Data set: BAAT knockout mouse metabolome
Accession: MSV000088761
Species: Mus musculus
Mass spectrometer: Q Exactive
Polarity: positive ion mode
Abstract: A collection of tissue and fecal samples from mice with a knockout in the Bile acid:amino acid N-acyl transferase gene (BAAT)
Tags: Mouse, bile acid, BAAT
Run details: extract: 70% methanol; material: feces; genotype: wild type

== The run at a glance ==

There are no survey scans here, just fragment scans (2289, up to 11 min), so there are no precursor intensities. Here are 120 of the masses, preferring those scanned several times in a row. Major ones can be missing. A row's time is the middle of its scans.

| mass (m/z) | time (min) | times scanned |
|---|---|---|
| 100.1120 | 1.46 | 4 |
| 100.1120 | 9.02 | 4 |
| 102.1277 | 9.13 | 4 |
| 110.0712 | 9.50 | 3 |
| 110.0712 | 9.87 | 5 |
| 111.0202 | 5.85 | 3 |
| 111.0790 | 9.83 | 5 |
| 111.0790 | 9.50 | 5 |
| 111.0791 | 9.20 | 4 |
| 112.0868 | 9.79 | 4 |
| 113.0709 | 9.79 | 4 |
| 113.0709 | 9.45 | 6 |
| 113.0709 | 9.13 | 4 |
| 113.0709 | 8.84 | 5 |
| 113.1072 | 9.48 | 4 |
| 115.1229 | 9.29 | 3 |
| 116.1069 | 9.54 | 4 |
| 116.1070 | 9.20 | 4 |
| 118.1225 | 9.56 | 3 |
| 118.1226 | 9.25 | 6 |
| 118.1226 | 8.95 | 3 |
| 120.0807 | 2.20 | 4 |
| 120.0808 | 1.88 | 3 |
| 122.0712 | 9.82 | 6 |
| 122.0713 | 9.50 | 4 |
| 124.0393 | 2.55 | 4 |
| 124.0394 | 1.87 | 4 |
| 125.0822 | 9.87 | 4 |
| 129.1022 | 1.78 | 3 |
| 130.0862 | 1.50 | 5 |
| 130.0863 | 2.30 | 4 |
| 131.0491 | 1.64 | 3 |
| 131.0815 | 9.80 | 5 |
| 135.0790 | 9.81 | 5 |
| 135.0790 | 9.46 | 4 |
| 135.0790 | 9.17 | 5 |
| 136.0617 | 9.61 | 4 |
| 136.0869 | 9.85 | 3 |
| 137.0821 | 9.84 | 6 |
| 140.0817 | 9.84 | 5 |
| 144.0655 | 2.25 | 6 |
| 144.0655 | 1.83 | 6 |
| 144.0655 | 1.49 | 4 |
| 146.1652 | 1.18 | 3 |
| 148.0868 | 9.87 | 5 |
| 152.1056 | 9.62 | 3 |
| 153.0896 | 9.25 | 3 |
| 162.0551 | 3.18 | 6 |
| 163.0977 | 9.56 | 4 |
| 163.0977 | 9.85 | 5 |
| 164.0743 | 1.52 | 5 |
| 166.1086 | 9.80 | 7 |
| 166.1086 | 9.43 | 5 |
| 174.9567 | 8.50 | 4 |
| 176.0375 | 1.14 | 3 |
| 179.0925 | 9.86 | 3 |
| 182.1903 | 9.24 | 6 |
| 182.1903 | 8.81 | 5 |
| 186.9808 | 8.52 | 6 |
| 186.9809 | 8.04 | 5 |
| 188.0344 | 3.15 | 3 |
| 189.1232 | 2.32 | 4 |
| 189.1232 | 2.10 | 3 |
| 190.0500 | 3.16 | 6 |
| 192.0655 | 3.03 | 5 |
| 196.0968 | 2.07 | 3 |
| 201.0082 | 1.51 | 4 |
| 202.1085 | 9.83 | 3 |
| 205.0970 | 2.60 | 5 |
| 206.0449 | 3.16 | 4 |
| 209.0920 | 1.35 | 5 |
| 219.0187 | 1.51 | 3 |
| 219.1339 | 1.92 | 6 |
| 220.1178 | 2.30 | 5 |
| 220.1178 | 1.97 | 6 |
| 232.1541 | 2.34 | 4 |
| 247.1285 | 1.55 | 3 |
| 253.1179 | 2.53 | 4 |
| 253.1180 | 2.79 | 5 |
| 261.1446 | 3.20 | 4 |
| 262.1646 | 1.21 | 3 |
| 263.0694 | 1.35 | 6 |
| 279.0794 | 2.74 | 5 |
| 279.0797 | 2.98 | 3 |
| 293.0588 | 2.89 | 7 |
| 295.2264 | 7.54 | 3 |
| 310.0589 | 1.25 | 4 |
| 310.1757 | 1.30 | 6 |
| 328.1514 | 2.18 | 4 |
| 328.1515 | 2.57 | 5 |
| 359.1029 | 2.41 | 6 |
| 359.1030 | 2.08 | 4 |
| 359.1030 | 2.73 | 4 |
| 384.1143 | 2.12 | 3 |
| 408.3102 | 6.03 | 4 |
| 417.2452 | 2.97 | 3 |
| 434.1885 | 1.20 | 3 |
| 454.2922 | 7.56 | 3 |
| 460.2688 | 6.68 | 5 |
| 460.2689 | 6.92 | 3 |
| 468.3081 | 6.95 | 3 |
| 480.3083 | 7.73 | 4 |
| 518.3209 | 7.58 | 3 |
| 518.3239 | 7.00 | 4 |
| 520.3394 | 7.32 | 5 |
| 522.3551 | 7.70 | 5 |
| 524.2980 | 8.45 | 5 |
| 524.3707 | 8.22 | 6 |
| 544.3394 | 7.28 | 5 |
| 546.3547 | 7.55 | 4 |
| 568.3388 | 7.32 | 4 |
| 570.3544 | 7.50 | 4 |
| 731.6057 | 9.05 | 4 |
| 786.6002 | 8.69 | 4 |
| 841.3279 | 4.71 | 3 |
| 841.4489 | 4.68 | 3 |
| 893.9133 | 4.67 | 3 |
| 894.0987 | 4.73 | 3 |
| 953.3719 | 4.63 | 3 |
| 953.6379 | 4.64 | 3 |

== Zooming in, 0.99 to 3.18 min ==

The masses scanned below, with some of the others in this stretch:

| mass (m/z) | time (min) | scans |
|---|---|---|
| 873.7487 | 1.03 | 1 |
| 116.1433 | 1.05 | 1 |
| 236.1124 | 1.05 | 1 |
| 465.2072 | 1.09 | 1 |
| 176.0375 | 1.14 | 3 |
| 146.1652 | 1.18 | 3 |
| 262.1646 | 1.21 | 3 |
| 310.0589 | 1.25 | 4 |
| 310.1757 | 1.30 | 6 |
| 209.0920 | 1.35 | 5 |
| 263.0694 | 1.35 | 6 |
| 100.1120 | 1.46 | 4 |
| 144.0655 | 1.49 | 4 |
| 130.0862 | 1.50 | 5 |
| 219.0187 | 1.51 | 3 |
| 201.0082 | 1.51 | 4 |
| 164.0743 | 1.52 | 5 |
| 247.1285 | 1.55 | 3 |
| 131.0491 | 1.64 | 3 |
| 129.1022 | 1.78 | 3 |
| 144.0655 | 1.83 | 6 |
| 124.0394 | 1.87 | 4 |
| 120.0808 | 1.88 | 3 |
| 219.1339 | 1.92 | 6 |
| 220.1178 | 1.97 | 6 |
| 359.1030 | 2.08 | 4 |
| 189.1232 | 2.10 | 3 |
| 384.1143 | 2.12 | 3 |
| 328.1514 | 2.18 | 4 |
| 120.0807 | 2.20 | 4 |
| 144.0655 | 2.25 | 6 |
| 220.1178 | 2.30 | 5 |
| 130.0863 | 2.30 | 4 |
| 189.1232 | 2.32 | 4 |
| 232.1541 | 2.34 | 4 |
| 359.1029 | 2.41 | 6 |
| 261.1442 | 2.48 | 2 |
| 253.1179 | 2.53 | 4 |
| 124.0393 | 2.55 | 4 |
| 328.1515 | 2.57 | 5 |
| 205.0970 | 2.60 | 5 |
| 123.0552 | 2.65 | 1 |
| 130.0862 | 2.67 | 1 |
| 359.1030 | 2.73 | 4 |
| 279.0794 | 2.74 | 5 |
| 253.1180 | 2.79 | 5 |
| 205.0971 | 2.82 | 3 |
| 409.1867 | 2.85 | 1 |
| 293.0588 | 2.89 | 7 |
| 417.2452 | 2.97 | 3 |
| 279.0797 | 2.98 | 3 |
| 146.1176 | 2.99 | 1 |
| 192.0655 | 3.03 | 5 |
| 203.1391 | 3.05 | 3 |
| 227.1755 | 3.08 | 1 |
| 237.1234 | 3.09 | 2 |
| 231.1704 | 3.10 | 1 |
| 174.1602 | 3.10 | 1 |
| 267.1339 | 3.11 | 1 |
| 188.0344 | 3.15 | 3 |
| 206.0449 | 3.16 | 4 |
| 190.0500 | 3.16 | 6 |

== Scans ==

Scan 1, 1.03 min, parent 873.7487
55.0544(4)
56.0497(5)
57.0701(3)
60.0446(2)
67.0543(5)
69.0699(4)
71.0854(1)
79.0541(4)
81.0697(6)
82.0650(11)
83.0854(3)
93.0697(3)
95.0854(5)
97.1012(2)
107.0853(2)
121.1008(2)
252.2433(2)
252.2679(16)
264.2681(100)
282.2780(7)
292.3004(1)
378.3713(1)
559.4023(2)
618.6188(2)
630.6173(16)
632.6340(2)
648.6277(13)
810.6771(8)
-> Low-mass fragments fit 82.0650 C5H8N+, 81.0697 C6H9+, 56.0497 C3H6N+. Formula: undetermined. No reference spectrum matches.

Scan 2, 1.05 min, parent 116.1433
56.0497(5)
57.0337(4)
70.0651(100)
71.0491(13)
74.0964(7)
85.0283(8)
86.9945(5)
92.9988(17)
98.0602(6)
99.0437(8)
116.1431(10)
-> Tentative composition C7H18N+. This spectrum alone may not be enough to confirm it. Some main peaks are unassigned, so the spectrum may be mixed.

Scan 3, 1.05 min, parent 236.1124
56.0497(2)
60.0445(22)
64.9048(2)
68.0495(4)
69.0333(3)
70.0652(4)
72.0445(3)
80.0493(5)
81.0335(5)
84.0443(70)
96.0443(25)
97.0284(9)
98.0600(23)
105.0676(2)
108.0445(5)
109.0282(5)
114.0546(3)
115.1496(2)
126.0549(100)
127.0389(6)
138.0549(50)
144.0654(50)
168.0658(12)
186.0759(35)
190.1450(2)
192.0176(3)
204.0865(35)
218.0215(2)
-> C9H17NO6, [M+H]+: Methyl 2-acetamido-2-deoxy-beta-D-glucopyranoside or an isomer (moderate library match). COC1OC(CO)C(O)C(O)C1NC(C)=O. (Organic oxygen compounds / Organooxygen compounds).
Peak assignments: 204.0865 C8H14NO5+; 186.0759 C8H12NO4+; 168.0658 C8H10NO3+; 144.0654 C6H10NO3+; 138.0549 C7H8NO2+; 126.0549 C6H8NO2+; 96.0443 C5H6NO+; 84.0443 C4H6NO+

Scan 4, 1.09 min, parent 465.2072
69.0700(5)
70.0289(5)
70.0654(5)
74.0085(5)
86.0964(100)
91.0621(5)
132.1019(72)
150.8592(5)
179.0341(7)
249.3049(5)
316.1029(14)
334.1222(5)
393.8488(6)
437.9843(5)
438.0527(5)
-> Formula candidates: C19H33N2O11+ 0.71. Assuming C19H33N2O11+: assigned product ions: 316.1029 C13H18NO8+, 179.0341 C9H7O4+, 132.1019 C6H14NO2+, 86.0964 C5H12N+, 70.0654 C4H8N+, 70.0289 C3H4NO+, 69.0700 C5H9+. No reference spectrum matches.

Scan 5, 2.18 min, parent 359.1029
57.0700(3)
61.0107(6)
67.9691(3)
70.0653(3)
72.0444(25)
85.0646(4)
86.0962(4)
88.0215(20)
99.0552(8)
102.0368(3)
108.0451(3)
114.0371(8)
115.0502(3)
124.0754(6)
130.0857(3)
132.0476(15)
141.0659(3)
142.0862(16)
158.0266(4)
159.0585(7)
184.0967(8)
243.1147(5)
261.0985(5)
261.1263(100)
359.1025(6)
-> [M+H]+ of C11H23N2O7PS, probably Phosphopantetheine, CC(C)(COP(=O)(O)O)C(O)C(=O)NCCC(=O)NCCS. Confidence 0.80.
Ranked candidates for C11H23N2O7PS [M+H]+: Phosphopantetheine, CC(C)(COP(=O)(O)O)C(O)C(=O)NCCC(=O)NCCS: 0.80; none of these: 0.20
Peak assignments: 359.1025 precursor; 261.1263 C11H21N2O3S+; 184.0967 C9H14NO3+; 159.0585 C6H11N2OS+; 142.0862 C7H12NO2+; 132.0476 C5H10NOS+; 124.0754 C7H10NO+; 114.0371 C5H8NS+; 99.0552 C4H7N2O+; 88.0215 C3H6NS+; 86.0962 C5H12N+; 72.0444 C3H6NO+; 61.0107 C2H5S+

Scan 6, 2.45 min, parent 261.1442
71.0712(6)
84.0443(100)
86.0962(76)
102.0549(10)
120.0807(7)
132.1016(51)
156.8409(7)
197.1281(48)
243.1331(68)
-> Ion C11H21N2O5+, likely [M+H]+ of C11H20N2O5; structure open. Confidence 0.97. Likely class: Carboxylic acids and derivatives.
Ranked candidates for C11H20N2O5 [M+H]+: glutamylisoleucine, CCC(C)C(NC(=O)C(N)CCC(=O)O)C(=O)O: 0.43; Glu-Leu, CC(C)CC(NC(=O)C(N)CCC(=O)O)C(=O)O: 0.03; gamma-Glu-Ile, CCC(C)C(NC(=O)CCC(N)C(=O)O)C(=O)O: 0.03; none of these: 0.51
Peak assignments: 243.1331 C11H19N2O4+; 197.1281 C10H17N2O2+; 132.1016 C6H14NO2+; 120.0807 C8H10N+; 102.0549 C4H8NO2+; 86.0962 C5H12N+; 84.0443 C4H6NO+

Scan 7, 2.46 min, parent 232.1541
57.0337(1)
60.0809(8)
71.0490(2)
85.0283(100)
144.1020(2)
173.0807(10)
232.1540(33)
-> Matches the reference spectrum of CAR 4:0: C11H22NO4, ion [M]+. Compound class: acylcarnitine.
Peak assignments: 232.1540 precursor; 173.0807 C8H13O4+; 144.1020 C7H14NO2+; 85.0283 C4H5O2+; 71.0490 C4H7O+; 60.0809 C3H10N+; 57.0337 C3H5O+

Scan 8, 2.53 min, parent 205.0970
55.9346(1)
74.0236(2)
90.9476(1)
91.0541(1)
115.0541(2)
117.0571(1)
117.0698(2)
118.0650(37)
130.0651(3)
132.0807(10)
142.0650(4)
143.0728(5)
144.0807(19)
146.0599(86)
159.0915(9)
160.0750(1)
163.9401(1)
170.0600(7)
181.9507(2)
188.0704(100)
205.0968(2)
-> [M+H]+ of Tryptophan (C11H12N2O2); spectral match. NC(Cc1c[nH]c2ccccc12)C(=O)O.
Peak assignments: 205.0968 precursor; 188.0704 C11H10NO2+; 170.0600 C11H8NO+; 160.0750 C10H10NO+; 159.0915 C10H11N2+ tryptophan immonium; 146.0599 C9H8NO+; 144.0807 C10H10N+; 142.0650 C10H8N+; 132.0807 C9H10N+; 130.0651 C9H8N+ indolylmethyl (quinolinium); 118.0650 C8H8N+; 117.0698 C9H9+; 115.0541 C9H7+; 91.0541 C7H7+; 74.0236 C2H4NO2+

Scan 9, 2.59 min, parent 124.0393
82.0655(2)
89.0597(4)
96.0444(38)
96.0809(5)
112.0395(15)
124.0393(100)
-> Ion C6H6NO2+, likely [M+H]+ of C6H5NO2; structure open. Confidence 0.98.
Ranked candidates for C6H5NO2 [M+H]+: Picolinic acid, O=C(O)c1ccccn1: 0.27; Isonicotinic acid, O=C(O)c1ccncc1: 0.05; none of these: 0.68
Peak assignments: 124.0393 precursor; 96.0444 C5H6NO+

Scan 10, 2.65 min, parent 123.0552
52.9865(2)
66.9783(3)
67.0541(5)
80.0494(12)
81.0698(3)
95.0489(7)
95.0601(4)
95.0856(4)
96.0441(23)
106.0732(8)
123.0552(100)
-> [M+H]+ of C6H6N2O, probably Nicotinamide, NC(=O)c1cccnc1. Confidence 0.85. Likely class: Pyridines and derivatives.
Ranked candidates for C6H6N2O [M+H]+: Nicotinamide, NC(=O)c1cccnc1: 0.85; Isonicotinamide, NC(=O)c1ccncc1: 0.05; none of these: 0.10
Peak assignments: 123.0552 precursor; 96.0441 C5H6NO+; 95.0601 C5H7N2+; 80.0494 C5H6N+; 67.0541 C5H7+

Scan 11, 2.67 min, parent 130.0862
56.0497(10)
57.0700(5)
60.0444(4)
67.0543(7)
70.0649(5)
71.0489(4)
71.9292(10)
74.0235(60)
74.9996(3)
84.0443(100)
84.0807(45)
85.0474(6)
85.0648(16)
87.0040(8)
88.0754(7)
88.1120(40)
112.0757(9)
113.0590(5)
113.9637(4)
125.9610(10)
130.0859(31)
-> The ion is C6H12NO2+. Confidence 1.00. Likely class: Carboxylic acids and derivatives.
Ranked candidates for C6H13NO3 [M+H-H2O]+: Hydroxyisoleucine, CC(O)C(C)C(N)C(=O)O: 0.10; 2-amino-4-hydroxyhexanoic acid, CCC(O)CC(N)C(=O)O: 0.05; none of these: 0.85
Peak assignments: 130.0859 precursor; 113.0590 C6H9O2+; 112.0757 C6H10NO+; 88.0754 C4H10NO+; 85.0648 C5H9O+; 84.0807 C5H10N+; 84.0443 C4H6NO+; 74.0235 C2H4NO2+; 71.0489 C4H7O+; 70.0649 C4H8N+; 67.0543 C5H7+; 60.0444 C2H6NO+; 57.0700 C4H9+; 56.0497 C3H6N+

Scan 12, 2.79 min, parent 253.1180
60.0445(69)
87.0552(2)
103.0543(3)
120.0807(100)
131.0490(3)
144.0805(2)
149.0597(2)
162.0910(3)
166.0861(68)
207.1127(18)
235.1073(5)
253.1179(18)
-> Formula C12H16N2O4, ion [M+H]+. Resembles Ser-phe (NC(CO)C(=O)NC(Cc1ccccc1)C(=O)O) but not peak for peak; possibly an isomer. Belongs to Organic acids and derivatives > Carboxylic acids and derivatives.
Peak assignments: 253.1179 precursor; 235.1073 C12H15N2O3+; 207.1127 C11H15N2O2+; 166.0861 C9H12NO2+; 162.0910 C10H12NO+; 149.0597 C9H9O2+; 144.0805 C10H10N+; 131.0490 C9H7O+; 120.0807 C8H10N+; 87.0552 C3H7N2O+; 60.0445 C2H6NO+

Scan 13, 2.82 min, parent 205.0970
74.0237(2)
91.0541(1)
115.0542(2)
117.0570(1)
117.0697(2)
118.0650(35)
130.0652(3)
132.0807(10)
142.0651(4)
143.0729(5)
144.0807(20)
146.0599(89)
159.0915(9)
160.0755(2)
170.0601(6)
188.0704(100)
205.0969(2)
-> Neutral formula C11H12N2O2 ([M+H]+); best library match Tryptophan, SMILES NC(Cc1c[nH]c2ccccc12)C(=O)O.
Peak assignments: 205.0969 precursor; 188.0704 C11H10NO2+; 170.0601 C11H8NO+; 160.0755 C10H10NO+; 159.0915 C10H11N2+ tryptophan immonium; 146.0599 C9H8NO+; 144.0807 C10H10N+; 142.0651 C10H8N+; 132.0807 C9H10N+; 130.0652 C9H8N+ indolylmethyl (quinolinium); 118.0650 C8H8N+; 117.0697 C9H9+; 115.0542 C9H7+; 91.0541 C7H7+; 74.0237 C2H4NO2+

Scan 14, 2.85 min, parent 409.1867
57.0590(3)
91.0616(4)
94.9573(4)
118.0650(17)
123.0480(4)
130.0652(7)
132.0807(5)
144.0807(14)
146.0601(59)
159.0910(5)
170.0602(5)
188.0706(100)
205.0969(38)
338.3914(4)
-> Appears at about the same time as scan 13, and the two masses fit one molecule, C11H12N2O2, as [M+H]+ there and [2M+H]+ here. That would make the ion C22H25N4O4+.
Peak assignments: 205.0969 C11H13N2O2+; 188.0706 C11H10NO2+; 170.0602 C11H8NO+; 159.0910 C10H11N2+; 146.0601 C9H8NO+; 144.0807 C10H10N+; 132.0807 C9H10N+; 130.0652 C9H8N+; 118.0650 C8H8N+

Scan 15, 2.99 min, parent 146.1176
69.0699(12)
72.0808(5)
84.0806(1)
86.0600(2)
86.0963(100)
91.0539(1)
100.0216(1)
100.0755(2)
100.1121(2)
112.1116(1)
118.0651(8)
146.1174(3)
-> The ion is C7H16NO2+. Confidence 1.00.
Peak assignments: 146.1174 precursor; 86.0963 C5H12N+; 72.0808 C4H10N+; 69.0699 C5H9+

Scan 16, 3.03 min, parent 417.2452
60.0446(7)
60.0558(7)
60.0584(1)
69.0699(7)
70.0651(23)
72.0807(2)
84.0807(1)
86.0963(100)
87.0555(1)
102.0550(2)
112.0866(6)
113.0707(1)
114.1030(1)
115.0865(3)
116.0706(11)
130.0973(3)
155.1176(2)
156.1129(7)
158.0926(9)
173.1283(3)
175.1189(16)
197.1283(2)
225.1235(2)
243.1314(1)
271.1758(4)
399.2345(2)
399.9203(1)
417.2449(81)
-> Ion C17H33N6O6+, likely [M+H]+ of C17H32N6O6; structure open. Confidence 1.00. Likely class: Polypeptides.
Peak assignments: 417.2449 precursor; 271.1758 C12H23N4O3+; 175.1189 C6H15N4O2+; 158.0926 C6H12N3O2+; 156.1129 C7H14N3O+; 116.0706 C5H10NO2+; 112.0866 C5H10N3+; 86.0963 C5H12N+; 70.0651 C4H8N+; 69.0699 C5H9+; 60.0446 C2H6NO+

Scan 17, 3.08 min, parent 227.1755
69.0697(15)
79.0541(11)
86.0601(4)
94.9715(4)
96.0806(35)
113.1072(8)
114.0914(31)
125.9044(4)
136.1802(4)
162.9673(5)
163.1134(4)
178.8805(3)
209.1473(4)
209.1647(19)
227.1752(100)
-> The ion is C12H23N2O2+. Confidence 0.99.
Peak assignments: 227.1752 precursor; 209.1647 C12H21N2O+; 114.0914 C6H12NO+; 113.1072 C6H13N2+; 96.0806 C6H10N+; 86.0601 C4H8NO+; 79.0541 C6H7+; 69.0697 C5H9+

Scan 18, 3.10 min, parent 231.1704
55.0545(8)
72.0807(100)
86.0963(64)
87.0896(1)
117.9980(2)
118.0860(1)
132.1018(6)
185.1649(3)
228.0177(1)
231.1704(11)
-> Neutral formula C11H22N2O3 ([M+H]+); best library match ValylIsoleucine, SMILES CC(C)C(N)C(=O)NC(C(=O)O)C(C)CC. Regioisomers cannot be ruled out by MS2.
Peak assignments: 231.1704 precursor; 185.1649 C10H21N2O+; 132.1018 C6H14NO2+; 86.0963 C5H12N+; 72.0807 C4H10N+; 55.0545 C4H7+

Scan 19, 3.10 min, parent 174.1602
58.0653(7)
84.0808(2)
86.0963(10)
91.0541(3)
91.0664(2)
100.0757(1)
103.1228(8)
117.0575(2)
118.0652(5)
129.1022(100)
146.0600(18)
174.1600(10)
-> The ion is C8H20N3O+. Confidence 1.00.
Ranked candidates for C8H19N3O [M+H]+: 1-[3-(dimethylamino)propyl]-3-ethylurea, CCNC(=O)NCCCN(C)C: 0.20; none of these: 0.80
Peak assignments: 174.1600 precursor; 129.1022 C6H13N2O+; 103.1228 C5H15N2+; 86.0963 C5H12N+; 58.0653 C3H8N+

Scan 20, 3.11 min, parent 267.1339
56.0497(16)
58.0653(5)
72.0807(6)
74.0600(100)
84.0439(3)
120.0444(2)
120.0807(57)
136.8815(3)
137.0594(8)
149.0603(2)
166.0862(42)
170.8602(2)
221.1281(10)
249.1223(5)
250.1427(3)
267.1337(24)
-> H-Thr-Phe-OH, C13H18N2O4, [M+H]+, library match (level 2). SMILES c1cccc(CC(NC(=O)C(N)C(C)O)C(=O)O)c1. Belongs to Carboxylic acids and derivatives.
Peak assignments: 267.1337 precursor; 249.1223 C13H17N2O3+; 221.1281 C12H17N2O2+; 166.0862 C9H12NO2+; 149.0603 C9H9O2+; 137.0594 C8H9O2+; 120.0807 C8H10N+ phenylalanine immonium; 84.0439 C4H6NO+; 74.0600 C3H8NO+; 72.0807 C4H10N+; 58.0653 C3H8N+; 56.0497 C3H6N+

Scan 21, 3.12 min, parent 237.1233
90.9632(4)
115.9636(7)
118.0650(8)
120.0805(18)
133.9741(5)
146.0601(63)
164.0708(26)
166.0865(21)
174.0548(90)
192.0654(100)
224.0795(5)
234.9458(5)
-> Tentative composition C12H17N2O3+. Confidence 0.66.
Peak assignments: 192.0654 C10H10NO3+; 174.0548 C10H8NO2+; 166.0865 C9H12NO2+; 164.0708 C9H10NO2+; 146.0601 C9H8NO+; 120.0805 C8H10N+; 118.0650 C8H8N+

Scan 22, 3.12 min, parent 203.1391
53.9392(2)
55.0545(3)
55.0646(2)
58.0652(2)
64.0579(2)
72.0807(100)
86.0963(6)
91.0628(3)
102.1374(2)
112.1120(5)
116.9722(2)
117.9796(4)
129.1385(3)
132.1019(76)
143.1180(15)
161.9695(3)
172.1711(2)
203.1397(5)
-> Ion C9H19N2O3+, likely [M+H]+ of C9H18N2O3; structure open. Confidence 0.97. Likely class: Carboxylic acids and derivatives.
Ranked candidates for C9H18N2O3 [M+H]+: COC(=O)C(NC(=O)C(C)N)C(C)C (in silico): 0.15; none of these: 0.85
Peak assignments: 203.1397 precursor; 143.1180 C7H15N2O+; 132.1019 C6H14NO2+; 112.1120 C7H14N+; 86.0963 C5H12N+; 72.0807 C4H10N+

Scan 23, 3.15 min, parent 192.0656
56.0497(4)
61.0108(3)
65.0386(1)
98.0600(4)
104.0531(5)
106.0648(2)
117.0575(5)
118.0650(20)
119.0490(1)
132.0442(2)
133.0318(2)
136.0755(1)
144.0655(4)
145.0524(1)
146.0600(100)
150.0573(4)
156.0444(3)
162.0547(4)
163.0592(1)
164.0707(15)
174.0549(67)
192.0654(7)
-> The ion is C10H10NO3+. Confidence 1.00.
Peak assignments: 192.0654 precursor; 174.0549 C10H8NO2+; 164.0707 C9H10NO2+; 146.0600 C9H8NO+; 118.0650 C8H8N+

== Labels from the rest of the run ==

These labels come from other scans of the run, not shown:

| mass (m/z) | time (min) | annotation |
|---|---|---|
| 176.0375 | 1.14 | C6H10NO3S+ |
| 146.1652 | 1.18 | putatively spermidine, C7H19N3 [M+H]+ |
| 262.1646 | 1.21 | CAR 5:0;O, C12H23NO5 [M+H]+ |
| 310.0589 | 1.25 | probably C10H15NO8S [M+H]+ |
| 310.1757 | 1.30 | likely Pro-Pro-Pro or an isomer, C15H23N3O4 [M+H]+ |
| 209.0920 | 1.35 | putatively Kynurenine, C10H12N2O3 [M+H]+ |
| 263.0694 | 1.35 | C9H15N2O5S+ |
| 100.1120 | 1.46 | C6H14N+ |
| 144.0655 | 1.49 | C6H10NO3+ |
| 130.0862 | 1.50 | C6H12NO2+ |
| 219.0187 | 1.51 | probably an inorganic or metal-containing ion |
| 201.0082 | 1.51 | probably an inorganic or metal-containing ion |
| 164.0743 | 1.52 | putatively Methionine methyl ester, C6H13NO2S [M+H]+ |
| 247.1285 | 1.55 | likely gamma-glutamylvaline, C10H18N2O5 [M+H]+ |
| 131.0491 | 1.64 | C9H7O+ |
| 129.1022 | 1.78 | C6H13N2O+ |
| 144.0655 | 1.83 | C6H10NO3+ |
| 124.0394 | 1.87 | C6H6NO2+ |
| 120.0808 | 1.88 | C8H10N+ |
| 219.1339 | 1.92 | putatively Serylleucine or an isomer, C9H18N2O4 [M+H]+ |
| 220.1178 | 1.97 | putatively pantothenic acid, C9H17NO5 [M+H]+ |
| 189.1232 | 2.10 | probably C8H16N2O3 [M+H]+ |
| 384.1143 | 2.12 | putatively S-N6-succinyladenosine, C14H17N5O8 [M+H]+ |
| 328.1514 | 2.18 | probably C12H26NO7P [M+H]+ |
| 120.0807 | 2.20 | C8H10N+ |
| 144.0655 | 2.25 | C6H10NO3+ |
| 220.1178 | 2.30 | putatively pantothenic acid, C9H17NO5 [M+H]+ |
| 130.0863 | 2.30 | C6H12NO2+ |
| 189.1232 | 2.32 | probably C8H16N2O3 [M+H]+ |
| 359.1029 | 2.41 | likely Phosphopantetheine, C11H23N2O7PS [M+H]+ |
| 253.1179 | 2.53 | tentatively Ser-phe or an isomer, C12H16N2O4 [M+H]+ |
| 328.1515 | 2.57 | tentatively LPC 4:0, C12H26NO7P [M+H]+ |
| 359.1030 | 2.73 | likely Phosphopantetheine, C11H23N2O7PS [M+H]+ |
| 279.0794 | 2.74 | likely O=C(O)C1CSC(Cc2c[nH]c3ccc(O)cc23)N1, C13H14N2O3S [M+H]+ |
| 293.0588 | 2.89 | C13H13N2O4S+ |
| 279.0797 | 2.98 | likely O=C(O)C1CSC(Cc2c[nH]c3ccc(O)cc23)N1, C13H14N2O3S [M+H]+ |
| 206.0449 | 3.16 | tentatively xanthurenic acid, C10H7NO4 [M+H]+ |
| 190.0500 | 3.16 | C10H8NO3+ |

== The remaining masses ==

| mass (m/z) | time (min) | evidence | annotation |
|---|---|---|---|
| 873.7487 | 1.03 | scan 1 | unassigned |
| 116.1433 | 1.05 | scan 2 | tentatively C7H18N+ (the spectrum may be mixed) |
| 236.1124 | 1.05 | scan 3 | tentatively Methyl 2-acetamido-2-deoxy-beta-D-glucopyranoside or an isomer, C9H17NO6 [M+H]+ |
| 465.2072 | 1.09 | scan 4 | unassigned |
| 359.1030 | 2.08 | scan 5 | likely Phosphopantetheine, C11H23N2O7PS [M+H]+ |
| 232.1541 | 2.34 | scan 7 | putatively CAR 4:0, C11H22NO4 [M]+ |
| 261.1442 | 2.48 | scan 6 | probably C11H20N2O5 [M+H]+ |
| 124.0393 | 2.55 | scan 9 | probably C6H5NO2 [M+H]+ |
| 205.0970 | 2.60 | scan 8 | putatively Tryptophan, C11H12N2O2 [M+H]+ |
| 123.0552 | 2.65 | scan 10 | likely Nicotinamide, C6H6N2O [M+H]+ |
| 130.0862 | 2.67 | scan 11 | C6H12NO2+ |
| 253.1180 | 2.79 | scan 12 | tentatively Ser-phe or an isomer, C12H16N2O4 [M+H]+ |
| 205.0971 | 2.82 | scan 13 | putatively Tryptophan, C11H12N2O2 [M+H]+ |
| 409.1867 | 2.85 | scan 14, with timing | probably [2M+H]+ of the molecule that gives 205.0971 (putatively Tryptophan) |
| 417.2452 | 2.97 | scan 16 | probably C17H32N6O6 [M+H]+ |
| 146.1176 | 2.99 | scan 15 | C7H16NO2+ |
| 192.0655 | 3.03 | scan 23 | C10H10NO3+ |
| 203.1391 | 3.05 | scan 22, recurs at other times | probably C9H18N2O3 [M+H]+ (perhaps background, or a peak's tail) |
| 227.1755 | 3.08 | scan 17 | C12H23N2O2+ |
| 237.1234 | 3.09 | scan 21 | tentatively C12H17N2O3+ |
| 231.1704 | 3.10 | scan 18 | putatively ValylIsoleucine or an isomer, C11H22N2O3 [M+H]+ |
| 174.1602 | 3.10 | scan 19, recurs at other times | C8H20N3O+ (perhaps background, or a peak's tail) |
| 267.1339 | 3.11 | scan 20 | putatively H-Thr-Phe-OH, C13H18N2O4 [M+H]+ |
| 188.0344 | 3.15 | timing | probably [M+H-H2O]+ of the molecule that gives 206.0449 (tentatively xanthurenic acid) |

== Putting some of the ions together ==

- At 2.82 min, 2 masses probably come from one molecule, putatively Tryptophan (C11H12N2O2): 205.0971 [M+H]+ and 409.1867 [2M+H]+.
- At 3.16 min, 2 masses probably come from one molecule, tentatively xanthurenic acid (C10H7NO4): 206.0449 [M+H]+ and 188.0344 [M+H-H2O]+.